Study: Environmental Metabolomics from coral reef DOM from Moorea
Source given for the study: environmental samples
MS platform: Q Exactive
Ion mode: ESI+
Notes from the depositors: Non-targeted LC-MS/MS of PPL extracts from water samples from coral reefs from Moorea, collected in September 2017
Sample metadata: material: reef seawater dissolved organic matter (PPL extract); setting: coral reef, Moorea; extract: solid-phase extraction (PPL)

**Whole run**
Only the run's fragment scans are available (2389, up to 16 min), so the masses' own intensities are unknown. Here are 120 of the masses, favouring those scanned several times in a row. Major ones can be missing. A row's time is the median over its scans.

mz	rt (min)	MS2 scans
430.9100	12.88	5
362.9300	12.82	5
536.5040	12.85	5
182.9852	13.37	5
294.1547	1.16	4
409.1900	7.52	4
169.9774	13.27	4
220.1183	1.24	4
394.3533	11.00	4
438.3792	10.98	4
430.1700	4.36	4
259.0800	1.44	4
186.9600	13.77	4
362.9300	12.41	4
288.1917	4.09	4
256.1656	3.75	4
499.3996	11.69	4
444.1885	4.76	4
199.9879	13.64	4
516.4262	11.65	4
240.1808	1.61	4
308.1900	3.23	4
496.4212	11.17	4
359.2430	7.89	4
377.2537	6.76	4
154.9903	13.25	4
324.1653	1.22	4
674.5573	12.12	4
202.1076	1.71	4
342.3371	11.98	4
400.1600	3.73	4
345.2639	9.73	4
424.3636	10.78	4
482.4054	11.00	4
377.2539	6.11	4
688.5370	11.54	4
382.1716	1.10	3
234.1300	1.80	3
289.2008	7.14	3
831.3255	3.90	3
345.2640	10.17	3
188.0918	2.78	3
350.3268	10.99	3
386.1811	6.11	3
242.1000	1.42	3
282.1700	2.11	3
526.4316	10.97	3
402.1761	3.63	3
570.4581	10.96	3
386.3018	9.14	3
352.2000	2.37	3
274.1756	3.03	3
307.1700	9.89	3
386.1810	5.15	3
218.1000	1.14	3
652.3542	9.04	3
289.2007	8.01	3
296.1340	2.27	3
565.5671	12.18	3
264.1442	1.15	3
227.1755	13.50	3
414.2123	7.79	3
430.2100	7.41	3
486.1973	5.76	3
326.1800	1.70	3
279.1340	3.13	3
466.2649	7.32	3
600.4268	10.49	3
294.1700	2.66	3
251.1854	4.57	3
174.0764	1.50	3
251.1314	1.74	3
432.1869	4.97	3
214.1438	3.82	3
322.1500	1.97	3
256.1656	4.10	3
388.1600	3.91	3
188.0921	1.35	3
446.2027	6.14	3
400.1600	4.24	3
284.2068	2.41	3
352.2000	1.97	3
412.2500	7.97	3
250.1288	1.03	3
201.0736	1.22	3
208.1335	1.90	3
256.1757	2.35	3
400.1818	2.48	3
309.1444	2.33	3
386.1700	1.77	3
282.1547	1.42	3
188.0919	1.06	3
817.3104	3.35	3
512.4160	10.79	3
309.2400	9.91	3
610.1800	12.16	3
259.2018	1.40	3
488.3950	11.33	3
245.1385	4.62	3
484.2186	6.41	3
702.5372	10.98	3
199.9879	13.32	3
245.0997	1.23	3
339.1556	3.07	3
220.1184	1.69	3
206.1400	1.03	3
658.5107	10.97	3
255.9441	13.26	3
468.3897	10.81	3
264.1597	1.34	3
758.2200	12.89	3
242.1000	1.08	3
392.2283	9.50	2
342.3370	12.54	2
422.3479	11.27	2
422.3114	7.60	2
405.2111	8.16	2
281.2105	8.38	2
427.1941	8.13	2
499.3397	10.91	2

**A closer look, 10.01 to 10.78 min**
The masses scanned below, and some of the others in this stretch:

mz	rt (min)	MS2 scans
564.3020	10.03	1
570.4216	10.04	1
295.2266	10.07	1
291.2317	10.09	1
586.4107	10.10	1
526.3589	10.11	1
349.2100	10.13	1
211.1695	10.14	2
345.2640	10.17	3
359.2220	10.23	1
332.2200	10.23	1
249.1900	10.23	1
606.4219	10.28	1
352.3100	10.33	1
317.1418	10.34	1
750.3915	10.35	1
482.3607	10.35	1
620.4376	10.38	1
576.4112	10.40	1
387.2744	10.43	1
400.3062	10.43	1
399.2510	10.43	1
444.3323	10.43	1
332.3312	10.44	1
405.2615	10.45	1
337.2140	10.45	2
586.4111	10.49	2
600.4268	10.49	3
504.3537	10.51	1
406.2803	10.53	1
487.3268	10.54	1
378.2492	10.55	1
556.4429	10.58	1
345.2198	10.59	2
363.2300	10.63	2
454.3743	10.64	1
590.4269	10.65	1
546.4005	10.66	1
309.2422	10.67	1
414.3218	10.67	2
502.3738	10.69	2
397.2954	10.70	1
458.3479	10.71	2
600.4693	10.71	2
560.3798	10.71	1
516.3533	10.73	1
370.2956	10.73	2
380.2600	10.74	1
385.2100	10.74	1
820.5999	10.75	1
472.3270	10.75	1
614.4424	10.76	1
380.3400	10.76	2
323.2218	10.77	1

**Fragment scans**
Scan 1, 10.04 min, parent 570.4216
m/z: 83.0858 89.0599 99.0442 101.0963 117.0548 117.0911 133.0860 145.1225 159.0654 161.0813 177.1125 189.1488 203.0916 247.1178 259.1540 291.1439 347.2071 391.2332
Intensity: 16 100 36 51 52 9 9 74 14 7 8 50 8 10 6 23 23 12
Ion C28H60NO10+, likely [M+NH4]+ of C28H56O10; structure open.
Peaks:
m/z 83.0858 C6H11+
m/z 89.0599 C4H9O2+
m/z 99.0442 C5H7O2+
m/z 101.0963 C6H13O+
m/z 117.0548 C5H9O3+
m/z 117.0911 C6H13O2+
m/z 133.0860 C6H13O3+
m/z 145.1225 C8H17O2+
m/z 159.0654 C7H11O4+
m/z 161.0813 C7H13O4+
m/z 177.1125 C8H17O4+
m/z 189.1488 C10H21O3+
m/z 203.0916 C9H15O5+
m/z 247.1178 C11H19O6+
m/z 259.1540 C13H23O5+
m/z 291.1439 C13H23O7+

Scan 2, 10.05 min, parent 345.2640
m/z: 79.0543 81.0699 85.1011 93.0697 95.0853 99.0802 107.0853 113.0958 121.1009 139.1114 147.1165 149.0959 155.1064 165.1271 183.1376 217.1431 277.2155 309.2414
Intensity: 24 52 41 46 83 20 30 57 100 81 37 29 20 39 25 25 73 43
A weak lead: FA 18:1;O3 methyl ester, C19H36O5, [M+H]+.
Peaks:
m/z 79.0543 C6H7+
m/z 81.0699 C6H9+
m/z 85.1011 C6H13+
m/z 93.0697 C7H9+
m/z 95.0853 C7H11+
m/z 99.0802 C6H11O+
m/z 107.0853 C8H11+
m/z 113.0958 C7H13O+
m/z 121.1009 C9H13+
m/z 139.1114 C9H15O+
m/z 147.1165 C11H15+
m/z 149.0959 C10H13O+
m/z 155.1064 C9H15O2+ (C10H22O3 lost)
m/z 165.1271 C11H17O+
m/z 183.1376 C11H19O2+ (C8H18O3 lost)
m/z 217.1431 C11H21O4+ (C8H16O lost)
m/z 277.2155 C18H29O2+

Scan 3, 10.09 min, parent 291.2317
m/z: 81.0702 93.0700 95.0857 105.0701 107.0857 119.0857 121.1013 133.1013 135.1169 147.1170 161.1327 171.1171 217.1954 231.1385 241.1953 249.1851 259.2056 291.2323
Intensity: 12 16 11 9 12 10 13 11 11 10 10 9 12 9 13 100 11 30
The ion is C19H31O2+.
Peaks:
m/z 81.0702 C6H9+
m/z 93.0700 C7H9+ (C12H22O2 lost)
m/z 95.0857 C7H11+ (C12H20O2 lost)
m/z 105.0701 C8H9+ (C11H22O2 lost)
m/z 107.0857 C8H11+ (C11H20O2 lost)
m/z 119.0857 C9H11+ (C10H20O2 lost)
m/z 121.1013 C9H13+ (C10H18O2 lost)
m/z 133.1013 C10H13+ (C9H18O2 lost)
m/z 135.1169 C10H15+ (C9H16O2 lost)
m/z 147.1170 C11H15+ (C8H16O2 lost)
m/z 161.1327 C12H17+ (C7H14O2 lost)
m/z 217.1954 C16H25+ (C3H6O2 lost)
m/z 241.1953 C18H25+
m/z 249.1851 C16H25O2+ (C3H6 lost)
m/z 259.2056 C18H27O+ (CH4O lost)
m/z 291.2323 precursor

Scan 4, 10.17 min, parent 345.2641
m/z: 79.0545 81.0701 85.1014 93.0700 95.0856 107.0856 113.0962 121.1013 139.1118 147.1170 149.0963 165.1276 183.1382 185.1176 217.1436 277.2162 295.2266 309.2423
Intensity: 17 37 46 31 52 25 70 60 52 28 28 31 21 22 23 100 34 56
A weak lead: FA 18:1;O3 methyl ester, C19H36O5, [M+H]+.
Peaks:
m/z 79.0545 C6H7+
m/z 81.0701 C6H9+
m/z 85.1014 C6H13+
m/z 93.0700 C7H9+
m/z 95.0856 C7H11+
m/z 107.0856 C8H11+
m/z 113.0962 C7H13O+
m/z 121.1013 C9H13+
m/z 139.1118 C9H15O+
m/z 147.1170 C11H15+
m/z 149.0963 C10H13O+
m/z 165.1276 C11H17O+
m/z 183.1382 C11H19O2+ (C8H18O3 lost)
m/z 185.1176 C10H17O3+ (C9H20O2 lost)
m/z 217.1436 C11H21O4+ (C8H16O lost)
m/z 277.2162 C18H29O2+
m/z 295.2266 C18H31O3+
m/z 309.2423 C19H33O3+ (2 H2O lost)

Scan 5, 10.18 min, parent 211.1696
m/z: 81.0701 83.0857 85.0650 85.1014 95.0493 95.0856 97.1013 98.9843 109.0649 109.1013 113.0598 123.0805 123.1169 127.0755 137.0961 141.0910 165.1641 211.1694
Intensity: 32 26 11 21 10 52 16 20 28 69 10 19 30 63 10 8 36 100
Ion C13H23O2+, likely [M+H]+ of C13H22O2; structure open.
Chance of each structure for C13H22O2 [M+H]+:
17% 2-heptyl-3,4-dimethyl-2H-furan-5-one, CCCCCCCC1OC(=O)C(C)=C1C
4% 5-methyl-3-(5-methylheptyl)furan-2(5H)-one, CCC(C)CCCCC1=CC(C)OC1=O
3% 3-nonylideneoxolan-2-one, CCCCCCCCC=C1CCOC1=O
76% other
Peaks:
m/z 81.0701 C6H9+ (C7H14O2 lost)
m/z 83.0857 C6H11+ (C7H12O2 lost)
m/z 85.0650 C5H9O+ (C8H14O lost)
m/z 85.1014 C6H13+ (C7H10O2 lost)
m/z 95.0493 C6H7O+ (C7H16O lost)
m/z 95.0856 C7H11+ (C6H12O2 lost)
m/z 97.1013 C7H13+ (C6H10O2 lost)
m/z 109.0649 C7H9O+ (C6H14O lost)
m/z 109.1013 C8H13+ (C5H10O2 lost)
m/z 113.0598 C6H9O2+ (C7H14 lost)
m/z 123.0805 C8H11O+ (C5H12O lost)
m/z 123.1169 C9H15+ (C4H8O2 lost)
m/z 127.0755 C7H11O2+ (C6H12 lost)
m/z 137.0961 C9H13O+ (C4H10O lost)
m/z 141.0910 C8H13O2+ (C5H10 lost)
m/z 165.1641 C12H21+ (CH2O2 lost)
m/z 211.1694 precursor

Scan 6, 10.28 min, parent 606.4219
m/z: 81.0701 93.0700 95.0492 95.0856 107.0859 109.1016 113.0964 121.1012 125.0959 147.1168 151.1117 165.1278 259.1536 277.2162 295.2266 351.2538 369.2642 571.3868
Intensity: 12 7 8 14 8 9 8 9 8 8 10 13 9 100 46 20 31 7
Tentative formulas, best first: C31H60NO10+, score 0.70. Under C31H60NO10+: peaks explained: 369.2642 C21H37O5+, 295.2266 C18H31O3+, 277.2162 C18H29O2+, 259.1536 C13H23O5+, 165.1278 C11H17O+, 151.1117 C10H15O+, 147.1168 C11H15+, 125.0959 C8H13O+, 121.1012 C9H13+, 113.0964 C7H13O+, 109.1016 C8H13+, 107.0859 C8H11+, 95.0856 C7H11+, 95.0492 C6H7O+, 93.0700 C7H9+, 81.0701 C6H9+.

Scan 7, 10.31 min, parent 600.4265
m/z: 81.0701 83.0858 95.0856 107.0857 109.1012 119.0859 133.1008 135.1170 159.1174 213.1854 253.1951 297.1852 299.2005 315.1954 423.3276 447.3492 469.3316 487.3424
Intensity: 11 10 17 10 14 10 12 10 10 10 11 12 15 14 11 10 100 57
The ion is best explained as C36H58NO6+.
Peaks:
m/z 81.0701 C6H9+
m/z 83.0858 C6H11+
m/z 95.0856 C7H11+
m/z 107.0857 C8H11+
m/z 109.1012 C8H13+
m/z 119.0859 C9H11+
m/z 133.1008 C10H13+
m/z 135.1170 C10H15+
m/z 159.1174 C12H15+
m/z 213.1854 C13H25O2+
m/z 253.1951 C19H25+
m/z 297.1852 C20H25O2+
m/z 299.2005 C20H27O2+
m/z 315.1954 C20H27O3+
m/z 447.3492 C31H45NO+•
m/z 469.3316 C30H45O4+ (C6H13NO2 lost)
m/z 487.3424 C30H47O5+ (C6H11NO lost)

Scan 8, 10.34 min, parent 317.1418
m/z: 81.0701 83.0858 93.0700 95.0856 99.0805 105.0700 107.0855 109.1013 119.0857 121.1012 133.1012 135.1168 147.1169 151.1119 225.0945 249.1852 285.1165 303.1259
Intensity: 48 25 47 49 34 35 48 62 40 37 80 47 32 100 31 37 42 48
Precursor loses CH4O to 285.1165. Tentative formulas, best first: C15H25O5S+, score 0.51; C18H22ClN2O+, score 0.25; C17H22N2O2P+, score 0.24. Under C15H25O5S+: assigned product ions: 303.1259 C14H23O5S+, 285.1165 C14H21O4S+, 225.0945 C12H17O2S+, 151.1119 C10H15O+, 147.1169 C11H15+, 135.1168 C10H15+, 133.1012 C10H13+, 121.1012 C9H13+, 119.0857 C9H11+, 109.1013 C8H13+, 107.0855 C8H11+, 105.0700 C8H9+, 99.0805 C6H11O+, 95.0856 C7H11+, 93.0700 C7H9+, 83.0858 C6H11+, 81.0701 C6H9+.

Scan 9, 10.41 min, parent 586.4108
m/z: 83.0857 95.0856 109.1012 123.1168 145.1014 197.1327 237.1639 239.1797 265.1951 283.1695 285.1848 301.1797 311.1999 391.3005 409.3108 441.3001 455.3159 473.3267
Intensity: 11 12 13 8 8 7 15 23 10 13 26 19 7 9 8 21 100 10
Best ion formula, uncertain: C35H56NO6+.
Peaks:
m/z 83.0857 C6H11+
m/z 95.0856 C7H11+
m/z 109.1012 C8H13+
m/z 123.1168 C9H15+
m/z 145.1014 C11H13+
m/z 197.1327 C15H17+
m/z 237.1639 C18H21+
m/z 239.1797 C18H23+
m/z 265.1951 C20H25+
m/z 283.1695 C19H23O2+
m/z 285.1848 C19H25O2+
m/z 301.1797 C19H25O3+
m/z 311.1999 C21H27O2+
m/z 391.3005 C28H39O+ (C7H17NO5 lost)
m/z 409.3108 C28H41O2+ (C7H15NO4 lost)
m/z 441.3001 C28H41O4+ (C7H15NO2 lost)
m/z 455.3159 C29H43O4+ (C6H13NO2 lost)
m/z 473.3267 C29H45O5+ (C6H11NO lost)

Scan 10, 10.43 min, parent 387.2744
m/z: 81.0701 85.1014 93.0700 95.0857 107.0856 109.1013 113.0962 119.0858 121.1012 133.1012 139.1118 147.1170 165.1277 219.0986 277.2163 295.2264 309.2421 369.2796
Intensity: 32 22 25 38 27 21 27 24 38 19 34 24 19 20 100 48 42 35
The ion is C21H39O6+.
Peaks:
m/z 81.0701 C6H9+
m/z 85.1014 C6H13+
m/z 93.0700 C7H9+
m/z 95.0857 C7H11+
m/z 107.0856 C8H11+
m/z 109.1013 C8H13+
m/z 113.0962 C7H13O+
m/z 119.0858 C9H11+
m/z 121.1012 C9H13+
m/z 133.1012 C10H13+
m/z 139.1118 C9H15O+
m/z 147.1170 C11H15+
m/z 165.1277 C11H17O+
m/z 277.2163 C18H29O2+
m/z 295.2264 C18H31O3+ (C3H8O3 lost)
m/z 309.2421 C19H33O3+ (C2H6O3 lost)

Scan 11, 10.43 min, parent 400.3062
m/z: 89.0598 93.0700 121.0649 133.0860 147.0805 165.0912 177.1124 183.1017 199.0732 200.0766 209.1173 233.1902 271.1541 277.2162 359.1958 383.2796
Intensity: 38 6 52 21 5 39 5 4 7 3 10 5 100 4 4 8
The ion is C22H42NO5+. Likely class: Benzene and substituted derivatives.
Peaks:
m/z 93.0700 C7H9+
m/z 121.0649 C8H9O+
m/z 147.0805 C10H11O+
m/z 165.0912 C10H13O2+
m/z 209.1173 C12H17O3+
m/z 271.1541 C14H23O5+ (C8H19N lost)
m/z 383.2796 C22H39O5+ (NH3 lost)

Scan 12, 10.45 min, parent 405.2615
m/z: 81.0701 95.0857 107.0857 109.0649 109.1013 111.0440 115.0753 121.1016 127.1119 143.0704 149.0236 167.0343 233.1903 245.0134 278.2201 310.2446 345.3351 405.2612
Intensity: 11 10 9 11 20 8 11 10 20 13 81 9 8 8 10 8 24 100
[M+Na]+ of C22H38O5, probably Triton X-45(n=4), CC(C)(C)CC(C)(C)c1ccc(OCCOCCOCCOCCO)cc1. This ion alone may not settle the call.
Peaks:
m/z 81.0701 C6H9+
m/z 95.0857 C7H11+
m/z 107.0857 C8H11+
m/z 109.0649 C7H9O+
m/z 109.1013 C8H13+
m/z 111.0440 C6H7O2+
m/z 115.0753 C6H11O2+
m/z 121.1016 C9H13+
m/z 127.1119 C8H15O+
m/z 143.0704 C7H11O3+
m/z 149.0236 C8H5O3+
m/z 167.0343 C8H7O4+
m/z 233.1903 C16H25O+ (*CCOc1ccc(C(C)(C)CC(C)(C)C)cc1)
m/z 405.2612 precursor

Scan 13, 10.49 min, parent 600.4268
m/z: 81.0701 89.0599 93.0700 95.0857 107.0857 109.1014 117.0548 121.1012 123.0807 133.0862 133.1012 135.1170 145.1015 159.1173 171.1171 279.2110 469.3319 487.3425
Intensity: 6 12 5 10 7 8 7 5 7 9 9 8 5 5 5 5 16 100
Tentative formulas, best first: C36H58NO6+, score 0.88. Under C36H58NO6+: assigned ions: 487.3425 C30H47O5+, 469.3319 C30H45O4+, 279.2110 C21H27+, 171.1171 C13H15+, 159.1173 C12H15+, 145.1015 C11H13+, 135.1170 C10H15+, 133.1012 C10H13+, 123.0807 C8H11O+, 121.1012 C9H13+, 117.0548 C5H9O3+, 109.1014 C8H13+, 107.0857 C8H11+, 95.0857 C7H11+, 93.0700 C7H9+, 81.0701 C6H9+.

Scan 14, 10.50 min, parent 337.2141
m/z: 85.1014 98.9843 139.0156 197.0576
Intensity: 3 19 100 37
Tentative formulas, best first: C16H34O5P+, score 0.79; C21H30NaO2+, score 0.13. Top candidate: [M+H]+ of C16H33O5P. Under C16H34O5P+: assigned product ions: 197.0576 C6H14O5P+, 139.0156 C3H8O4P+, 98.9843 H4O4P+.

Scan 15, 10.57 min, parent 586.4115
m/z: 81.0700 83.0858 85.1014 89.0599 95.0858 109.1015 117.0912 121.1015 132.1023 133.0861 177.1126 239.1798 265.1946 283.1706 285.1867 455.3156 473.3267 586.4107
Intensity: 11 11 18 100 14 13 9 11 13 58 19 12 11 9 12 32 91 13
Best ion formula, uncertain: C35H56NO6+. This scan alone may not settle the call.
Peaks:
m/z 81.0700 C6H9+
m/z 83.0858 C6H11+
m/z 85.1014 C6H13+
m/z 95.0858 C7H11+
m/z 109.1015 C8H13+
m/z 117.0912 C6H13O2+
m/z 121.1015 C9H13+
m/z 132.1023 C6H14NO2+
m/z 239.1798 C18H23+
m/z 265.1946 C20H25+
m/z 455.3156 C29H43O4+ (C6H13NO2 lost)
m/z 473.3267 C29H45O5+ (C6H11NO lost)
m/z 586.4107 precursor

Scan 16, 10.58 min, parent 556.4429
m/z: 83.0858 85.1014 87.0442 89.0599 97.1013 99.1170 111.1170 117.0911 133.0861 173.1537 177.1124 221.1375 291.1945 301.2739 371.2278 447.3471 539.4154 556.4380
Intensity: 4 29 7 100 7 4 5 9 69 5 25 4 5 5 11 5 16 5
[M+NH4]+ of C28H58O9; a weak lead is Octaethylene glycol monododecyl ether, CCCCCCCCCCCCOCCOCCOCCOCCOCCOCCOCCOCCO or something close to it.
Peaks:
m/z 83.0858 C6H11+
m/z 85.1014 C6H13+
m/z 87.0442 C4H7O2+
m/z 89.0599 C4H9O2+
m/z 97.1013 C7H13+
m/z 99.1170 C7H15+
m/z 111.1170 C8H15+
m/z 117.0911 C6H13O2+
m/z 133.0861 C6H13O3+
m/z 173.1537 C10H21O2+
m/z 177.1124 C8H17O4+
m/z 301.2739 C18H37O3+
m/z 371.2278 C16H35O9+ (C12H27N lost)
m/z 539.4154 C28H59O9+ (NH3 lost)
m/z 556.4380 precursor

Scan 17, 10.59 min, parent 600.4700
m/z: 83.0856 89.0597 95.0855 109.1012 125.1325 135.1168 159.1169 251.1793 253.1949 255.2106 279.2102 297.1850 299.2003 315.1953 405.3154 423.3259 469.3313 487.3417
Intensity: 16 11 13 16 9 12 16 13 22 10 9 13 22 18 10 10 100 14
Ion C30H66NO10+, likely [M+NH4]+ of C30H62O10; structure open. Likely class: Organooxygen compounds. This scan alone may not settle the call.
Chance of each structure for C30H62O10 [M+NH4]+:
42% CCCCCCCCCCOCC(C)OCC(C)OCCOCCOCCOCCOCCOCCOCCO
3% Polidocanol, CCCCCCCCCCCCOCCOCCOCCOCCOCCOCCOCCOCCOCCO
55% other
Peaks:
m/z 83.0856 C6H11+
m/z 89.0597 C4H9O2+
m/z 95.0855 C7H11+
m/z 109.1012 C8H13+
m/z 125.1325 C9H17+
m/z 135.1168 C10H15+
m/z 159.1169 C12H15+
m/z 251.1793 C19H23+
m/z 253.1949 C19H25+
m/z 255.2106 C19H27+
m/z 279.2102 C21H27+
m/z 297.1850 C20H25O2+
m/z 299.2003 C20H27O2+
m/z 315.1953 C20H27O3+

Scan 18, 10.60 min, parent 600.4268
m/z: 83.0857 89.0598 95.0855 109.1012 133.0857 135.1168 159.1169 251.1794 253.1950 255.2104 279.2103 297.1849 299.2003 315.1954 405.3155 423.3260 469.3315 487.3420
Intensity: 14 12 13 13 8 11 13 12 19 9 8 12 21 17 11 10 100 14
Tentative formulas, best first: C36H58NO6+, score 0.88. Under C36H58NO6+: assigned product ions: 487.3420 C30H47O5+, 469.3315 C30H45O4+, 423.3260 C29H43O2+, 405.3155 C29H41O+, 315.1954 C20H27O3+, 299.2003 C20H27O2+, 297.1849 C20H25O2+, 279.2103 C21H27+, 255.2104 C19H27+, 253.1950 C19H25+, 251.1794 C19H23+, 159.1169 C12H15+, 135.1168 C10H15+, 109.1012 C8H13+, 95.0855 C7H11+, 83.0857 C6H11+.

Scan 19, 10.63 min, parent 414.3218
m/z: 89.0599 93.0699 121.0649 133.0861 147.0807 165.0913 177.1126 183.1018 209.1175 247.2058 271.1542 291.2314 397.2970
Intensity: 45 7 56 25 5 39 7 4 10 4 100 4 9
The ion is C23H44NO5+.
Peaks:
m/z 93.0699 C7H9+
m/z 121.0649 C8H9O+
m/z 147.0807 C10H11O+
m/z 165.0913 C10H13O2+
m/z 209.1175 C12H17O3+
m/z 271.1542 C14H23O5+ (C9H21N lost)

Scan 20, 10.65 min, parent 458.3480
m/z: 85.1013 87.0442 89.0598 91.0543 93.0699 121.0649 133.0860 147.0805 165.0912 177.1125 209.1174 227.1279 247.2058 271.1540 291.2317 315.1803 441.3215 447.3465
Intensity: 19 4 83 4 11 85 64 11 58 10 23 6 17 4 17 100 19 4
Ion C25H48NO6+, likely [M+NH4]+ of C25H44O6; structure open. Likely class: Benzene and substituted derivatives.
Chance of each structure for C25H44O6 [M+NH4]+:
28% CCCCCCC(C)(C)c1ccc(OCCOCCOCCOCCOCCO)cc1
14% CCCCCCCCCc1ccc(OCCOCCOCCOCCOCCO)cc1
58% other
Peaks:
m/z 85.1013 C6H13+
m/z 93.0699 C7H9+
m/z 121.0649 C8H9O+
m/z 147.0805 C10H11O+
m/z 165.0912 C10H13O2+
m/z 209.1174 C12H17O3+
m/z 227.1279 C12H19O4+
m/z 247.2058 C17H27O+
m/z 271.1540 C14H23O5+ (C11H25NO lost)
m/z 315.1803 C16H27O6+ (C9H21N lost)
m/z 441.3215 C25H45O6+ (NH3 lost)

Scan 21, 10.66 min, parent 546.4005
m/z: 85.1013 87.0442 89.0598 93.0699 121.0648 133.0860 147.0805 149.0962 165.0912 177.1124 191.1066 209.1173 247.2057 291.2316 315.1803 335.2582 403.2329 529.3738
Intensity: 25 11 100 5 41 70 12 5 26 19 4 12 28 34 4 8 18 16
[M+NH4]+ of C29H52O8; a weak lead is CCCCCCCCCc1ccc(OCCOCCOCCOCCOCCOCCOCCO)cc1 or something close to it. Likely class: Benzene and substituted derivatives.
Chance of each structure for C29H52O8 [M+NH4]+:
22% CCCCCCCCCc1ccc(OCCOCCOCCOCCOCCOCCOCCO)cc1
18% CCCCCCC(C)(C)c1ccc(OCCOCCOCCOCCOCCOCCOCCO)cc1
60% other
Peaks:
m/z 85.1013 C6H13+
m/z 87.0442 C4H7O2+
m/z 93.0699 C7H9+
m/z 121.0648 C8H9O+
m/z 147.0805 C10H11O+
m/z 149.0962 C10H13O+
m/z 165.0912 C10H13O2+
m/z 209.1173 C12H17O3+
m/z 247.2057 C17H27O+
m/z 291.2316 C19H31O2+
m/z 403.2329 C20H35O8+ (C9H21N lost)
m/z 529.3738 C29H53O8+ (NH3 lost)

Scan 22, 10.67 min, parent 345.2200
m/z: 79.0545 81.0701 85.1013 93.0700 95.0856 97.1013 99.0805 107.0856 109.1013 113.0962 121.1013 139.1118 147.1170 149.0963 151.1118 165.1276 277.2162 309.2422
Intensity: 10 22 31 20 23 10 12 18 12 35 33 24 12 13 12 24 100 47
Precursor loses HCl to 309.2422. Fragments with one fitting formula: 165.1276 C11H17O+, 151.1118 C10H15O+, 149.0963 C10H13O+, 147.1170 C11H15+, 139.1118 C9H15O+, 121.1013 C9H13+, 113.0962 C7H13O+, 109.1013 C8H13+, 107.0856 C8H11+, 99.0805 C6H11O+, 97.1013 C7H13+, 95.0856 C7H11+, 93.0700 C7H9+, 85.1013 C6H13+, 81.0701 C6H9+, 79.0545 C6H7+.

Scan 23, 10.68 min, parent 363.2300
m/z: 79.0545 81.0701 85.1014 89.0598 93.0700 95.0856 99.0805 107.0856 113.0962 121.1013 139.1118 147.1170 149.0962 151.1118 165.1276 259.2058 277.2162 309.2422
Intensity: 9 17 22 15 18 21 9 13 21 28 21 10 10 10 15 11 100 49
Fragments with one fitting formula: 165.1276 C11H17O+, 151.1118 C10H15O+, 149.0962 C10H13O+, 147.1170 C11H15+, 139.1118 C9H15O+, 121.1013 C9H13+, 113.0962 C7H13O+, 107.0856 C8H11+, 99.0805 C6H11O+, 95.0856 C7H11+, 93.0700 C7H9+, 89.0598 C4H9O2+, 85.1014 C6H13+, 81.0701 C6H9+, 79.0545 C6H7+. Commonly read as 89.0598 (polyethylene glycol unit), though other structures fit.

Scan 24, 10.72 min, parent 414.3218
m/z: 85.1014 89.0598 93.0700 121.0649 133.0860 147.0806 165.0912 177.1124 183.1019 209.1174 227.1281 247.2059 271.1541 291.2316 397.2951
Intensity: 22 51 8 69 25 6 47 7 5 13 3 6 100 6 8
Ion C23H44NO5+, likely [M+NH4]+ of C23H40O5; structure open.
Peaks:
m/z 85.1014 C6H13+
m/z 93.0700 C7H9+
m/z 121.0649 C8H9O+
m/z 147.0806 C10H11O+
m/z 165.0912 C10H13O2+
m/z 183.1019 C10H15O3+
m/z 209.1174 C12H17O3+
m/z 271.1541 C14H23O5+ (C9H21N lost)
m/z 397.2951 C23H41O5+ (NH3 lost)

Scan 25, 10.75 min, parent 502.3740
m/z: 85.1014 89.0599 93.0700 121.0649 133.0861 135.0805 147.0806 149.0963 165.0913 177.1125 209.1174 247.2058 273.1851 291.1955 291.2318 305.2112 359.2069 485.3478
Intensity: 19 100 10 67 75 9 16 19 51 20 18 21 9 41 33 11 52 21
Ion C27H52NO7+, likely [M+NH4]+ of C27H48O7; structure open. Likely class: Benzene and substituted derivatives.
Chance of each structure for C27H48O7 [M+NH4]+:
21% CCCCCCC(C)(C)c1ccc(OCCOCCOCCOCCOCCOCCO)cc1
14% CCCCCCCCCc1ccc(OCCOCCOCCOCCOCCOCCO)cc1
65% other
Peaks:
m/z 85.1014 C6H13+
m/z 93.0700 C7H9+
m/z 121.0649 C8H9O+
m/z 135.0805 C9H11O+
m/z 147.0806 C10H11O+
m/z 149.0963 C10H13O+
m/z 165.0913 C10H13O2+
m/z 209.1174 C12H17O3+
m/z 247.2058 C17H27O+
m/z 273.1851 C18H25O2+
m/z 359.2069 C18H31O7+ (C9H21N lost)
m/z 485.3478 C27H49O7+ (NH3 lost)

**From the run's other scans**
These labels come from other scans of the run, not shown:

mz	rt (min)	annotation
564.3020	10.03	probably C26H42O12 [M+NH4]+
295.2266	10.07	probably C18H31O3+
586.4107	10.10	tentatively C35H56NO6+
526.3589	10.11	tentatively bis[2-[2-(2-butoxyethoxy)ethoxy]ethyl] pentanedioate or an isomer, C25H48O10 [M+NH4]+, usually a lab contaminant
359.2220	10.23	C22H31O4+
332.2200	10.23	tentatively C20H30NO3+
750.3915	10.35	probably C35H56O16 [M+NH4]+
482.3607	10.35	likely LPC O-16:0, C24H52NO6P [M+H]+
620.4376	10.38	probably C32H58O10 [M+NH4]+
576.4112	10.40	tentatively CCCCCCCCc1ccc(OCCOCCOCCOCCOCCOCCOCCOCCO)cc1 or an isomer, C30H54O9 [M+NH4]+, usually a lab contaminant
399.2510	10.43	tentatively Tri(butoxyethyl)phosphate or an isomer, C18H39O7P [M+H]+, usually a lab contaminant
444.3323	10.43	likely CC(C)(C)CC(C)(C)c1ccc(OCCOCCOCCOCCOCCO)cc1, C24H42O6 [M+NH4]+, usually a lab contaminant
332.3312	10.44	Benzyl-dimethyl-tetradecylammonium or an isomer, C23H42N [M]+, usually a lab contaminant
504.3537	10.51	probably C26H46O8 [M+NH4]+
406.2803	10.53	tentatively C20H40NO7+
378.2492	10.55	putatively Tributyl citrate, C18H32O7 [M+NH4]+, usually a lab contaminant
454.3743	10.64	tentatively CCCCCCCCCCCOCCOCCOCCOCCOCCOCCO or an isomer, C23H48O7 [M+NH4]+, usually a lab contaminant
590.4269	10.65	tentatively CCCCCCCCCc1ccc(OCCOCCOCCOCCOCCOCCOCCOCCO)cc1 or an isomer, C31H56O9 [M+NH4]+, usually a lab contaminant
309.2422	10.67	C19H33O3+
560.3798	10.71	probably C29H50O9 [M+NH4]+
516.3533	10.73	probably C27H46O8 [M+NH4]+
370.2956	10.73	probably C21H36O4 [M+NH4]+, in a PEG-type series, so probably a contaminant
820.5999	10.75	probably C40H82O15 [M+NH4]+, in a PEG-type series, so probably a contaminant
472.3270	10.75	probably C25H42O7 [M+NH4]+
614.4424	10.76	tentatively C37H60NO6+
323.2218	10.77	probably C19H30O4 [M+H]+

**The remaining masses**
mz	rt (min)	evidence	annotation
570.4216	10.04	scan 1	probably C28H56O10 [M+NH4]+
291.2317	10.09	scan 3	C19H31O2+
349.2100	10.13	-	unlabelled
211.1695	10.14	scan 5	probably C13H22O2 [M+H]+
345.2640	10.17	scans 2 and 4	tentatively FA 18:1;O3 methyl ester, C19H36O5 [M+H]+
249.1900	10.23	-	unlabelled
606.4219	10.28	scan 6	unlabelled
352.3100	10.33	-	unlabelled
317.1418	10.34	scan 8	unlabelled
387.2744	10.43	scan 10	C21H39O6+
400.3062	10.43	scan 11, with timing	probably [M+NH4]+ of the molecule that gives 405.2615 (likely Triton X-45(n=4)), usually a lab contaminant
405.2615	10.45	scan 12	likely Triton X-45(n=4), C22H38O5 [M+Na]+, usually a lab contaminant
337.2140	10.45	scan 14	unlabelled
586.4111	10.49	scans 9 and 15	tentatively C35H56NO6+
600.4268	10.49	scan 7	C36H58NO6+
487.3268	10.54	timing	probably [M+H]+ of the molecule that gives 504.3537 (C26H46O8)
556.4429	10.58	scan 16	tentatively Octaethylene glycol monododecyl ether or an isomer, C28H58O9 [M+NH4]+, usually a lab contaminant
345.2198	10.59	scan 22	unlabelled
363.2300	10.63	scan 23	unlabelled
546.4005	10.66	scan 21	tentatively CCCCCCCCCc1ccc(OCCOCCOCCOCCOCCOCCOCCO)cc1 or an isomer, C29H52O8 [M+NH4]+, usually a lab contaminant
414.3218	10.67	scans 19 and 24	probably C23H40O5 [M+NH4]+, in a PEG-type series, so probably a contaminant
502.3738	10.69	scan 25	probably C27H48O7 [M+NH4]+, in a PEG-type series, so probably a contaminant
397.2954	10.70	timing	probably [M+H]+ of the molecule that gives 414.3218 (C23H40O5), in a PEG-type series, so probably a contaminant
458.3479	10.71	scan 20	probably C25H44O6 [M+NH4]+, in a PEG-type series, so probably a contaminant
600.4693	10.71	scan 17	probably C30H62O10 [M+NH4]+, in a PEG-type series, so probably a contaminant
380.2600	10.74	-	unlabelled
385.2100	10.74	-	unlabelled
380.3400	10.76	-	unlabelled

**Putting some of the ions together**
- At 10.45 min, 2 masses probably come from one molecule, likely Triton X-45(n=4) (C22H38O5), usually a lab contaminant: 405.2615 [M+Na]+ and 400.3062 [M+NH4]+.
- At 10.51 min, 2 masses probably come from one molecule, C26H46O8: 504.3537 [M+NH4]+ and 487.3268 [M+H]+.
- At 10.67 min, 2 masses probably come from one molecule, C23H40O5, in a PEG-type series, so probably a contaminant: 414.3218 [M+NH4]+ and 397.2954 [M+H]+.